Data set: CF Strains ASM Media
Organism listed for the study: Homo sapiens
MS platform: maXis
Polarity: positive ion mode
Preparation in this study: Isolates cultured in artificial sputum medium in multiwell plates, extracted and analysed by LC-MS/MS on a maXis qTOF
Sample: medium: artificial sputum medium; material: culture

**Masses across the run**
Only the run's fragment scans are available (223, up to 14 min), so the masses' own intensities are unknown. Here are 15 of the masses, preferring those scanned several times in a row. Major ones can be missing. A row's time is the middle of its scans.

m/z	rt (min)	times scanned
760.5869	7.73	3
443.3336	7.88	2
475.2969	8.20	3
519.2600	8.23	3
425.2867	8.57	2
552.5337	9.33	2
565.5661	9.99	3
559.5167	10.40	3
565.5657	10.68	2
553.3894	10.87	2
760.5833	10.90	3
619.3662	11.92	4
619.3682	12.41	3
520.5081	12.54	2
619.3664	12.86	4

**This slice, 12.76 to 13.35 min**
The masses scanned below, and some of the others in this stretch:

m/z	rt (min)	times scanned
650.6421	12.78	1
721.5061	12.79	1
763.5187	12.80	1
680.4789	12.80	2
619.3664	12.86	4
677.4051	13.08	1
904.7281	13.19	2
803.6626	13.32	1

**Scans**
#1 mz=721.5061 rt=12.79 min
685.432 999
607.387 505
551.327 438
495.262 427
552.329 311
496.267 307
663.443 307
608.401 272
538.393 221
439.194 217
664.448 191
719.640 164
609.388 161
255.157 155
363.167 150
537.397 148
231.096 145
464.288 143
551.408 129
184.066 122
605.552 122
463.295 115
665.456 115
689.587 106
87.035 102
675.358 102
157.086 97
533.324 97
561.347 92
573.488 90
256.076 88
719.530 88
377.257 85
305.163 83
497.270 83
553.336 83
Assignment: Ion formula probably C44H70N2O4P+. Another ion of the same compound would help confirm this. Confidence 0.84.
Annotated peaks: 256.076 C18H10NO+ | 495.262 C30H40O4P+ | 551.327 C34H48O4P+ | 552.329 C33H47NO4P+ | 561.347 C36H50O3P+ | 607.387 C38H56O4P+ | 664.448 C41H63NO4P+ (loss of C3H7N)

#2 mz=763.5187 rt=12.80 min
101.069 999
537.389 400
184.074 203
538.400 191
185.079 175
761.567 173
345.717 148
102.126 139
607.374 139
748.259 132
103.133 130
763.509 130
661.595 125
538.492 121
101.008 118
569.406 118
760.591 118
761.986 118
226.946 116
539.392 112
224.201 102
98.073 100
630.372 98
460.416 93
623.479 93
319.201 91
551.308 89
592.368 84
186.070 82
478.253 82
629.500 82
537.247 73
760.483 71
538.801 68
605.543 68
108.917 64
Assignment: Ion formula probably C42H77NaO8P+. Another ion of the same compound would help confirm this. Some main peaks are unassigned, so the spectrum may be mixed.

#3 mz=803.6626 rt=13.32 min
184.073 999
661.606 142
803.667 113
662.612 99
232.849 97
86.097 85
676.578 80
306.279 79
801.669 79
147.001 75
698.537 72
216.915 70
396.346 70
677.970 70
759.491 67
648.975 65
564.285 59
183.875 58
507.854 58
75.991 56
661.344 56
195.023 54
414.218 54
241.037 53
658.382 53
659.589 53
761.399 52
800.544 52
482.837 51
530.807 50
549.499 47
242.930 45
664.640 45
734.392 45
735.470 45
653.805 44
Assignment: Ion formula probably C45H92N2O7P+.
Annotated peaks: 86.097 C5H12N+ | 184.073 C5H15NO4P+ | 306.279 C20H36NO+ | 396.346 C24H46NO3+ | 662.612 C42H80NO4+ | 676.578 C42H79NO3P+ | 803.667 precursor

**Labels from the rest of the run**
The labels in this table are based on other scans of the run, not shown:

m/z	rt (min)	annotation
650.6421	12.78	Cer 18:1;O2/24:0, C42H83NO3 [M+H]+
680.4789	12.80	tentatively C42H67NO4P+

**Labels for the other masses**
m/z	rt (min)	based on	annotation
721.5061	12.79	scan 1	tentatively C44H70N2O4P+
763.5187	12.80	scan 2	tentatively C42H77NaO8P+ (the spectrum may be mixed)
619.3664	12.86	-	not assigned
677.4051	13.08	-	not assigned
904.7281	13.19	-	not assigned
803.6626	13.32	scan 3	tentatively C45H92N2O7P+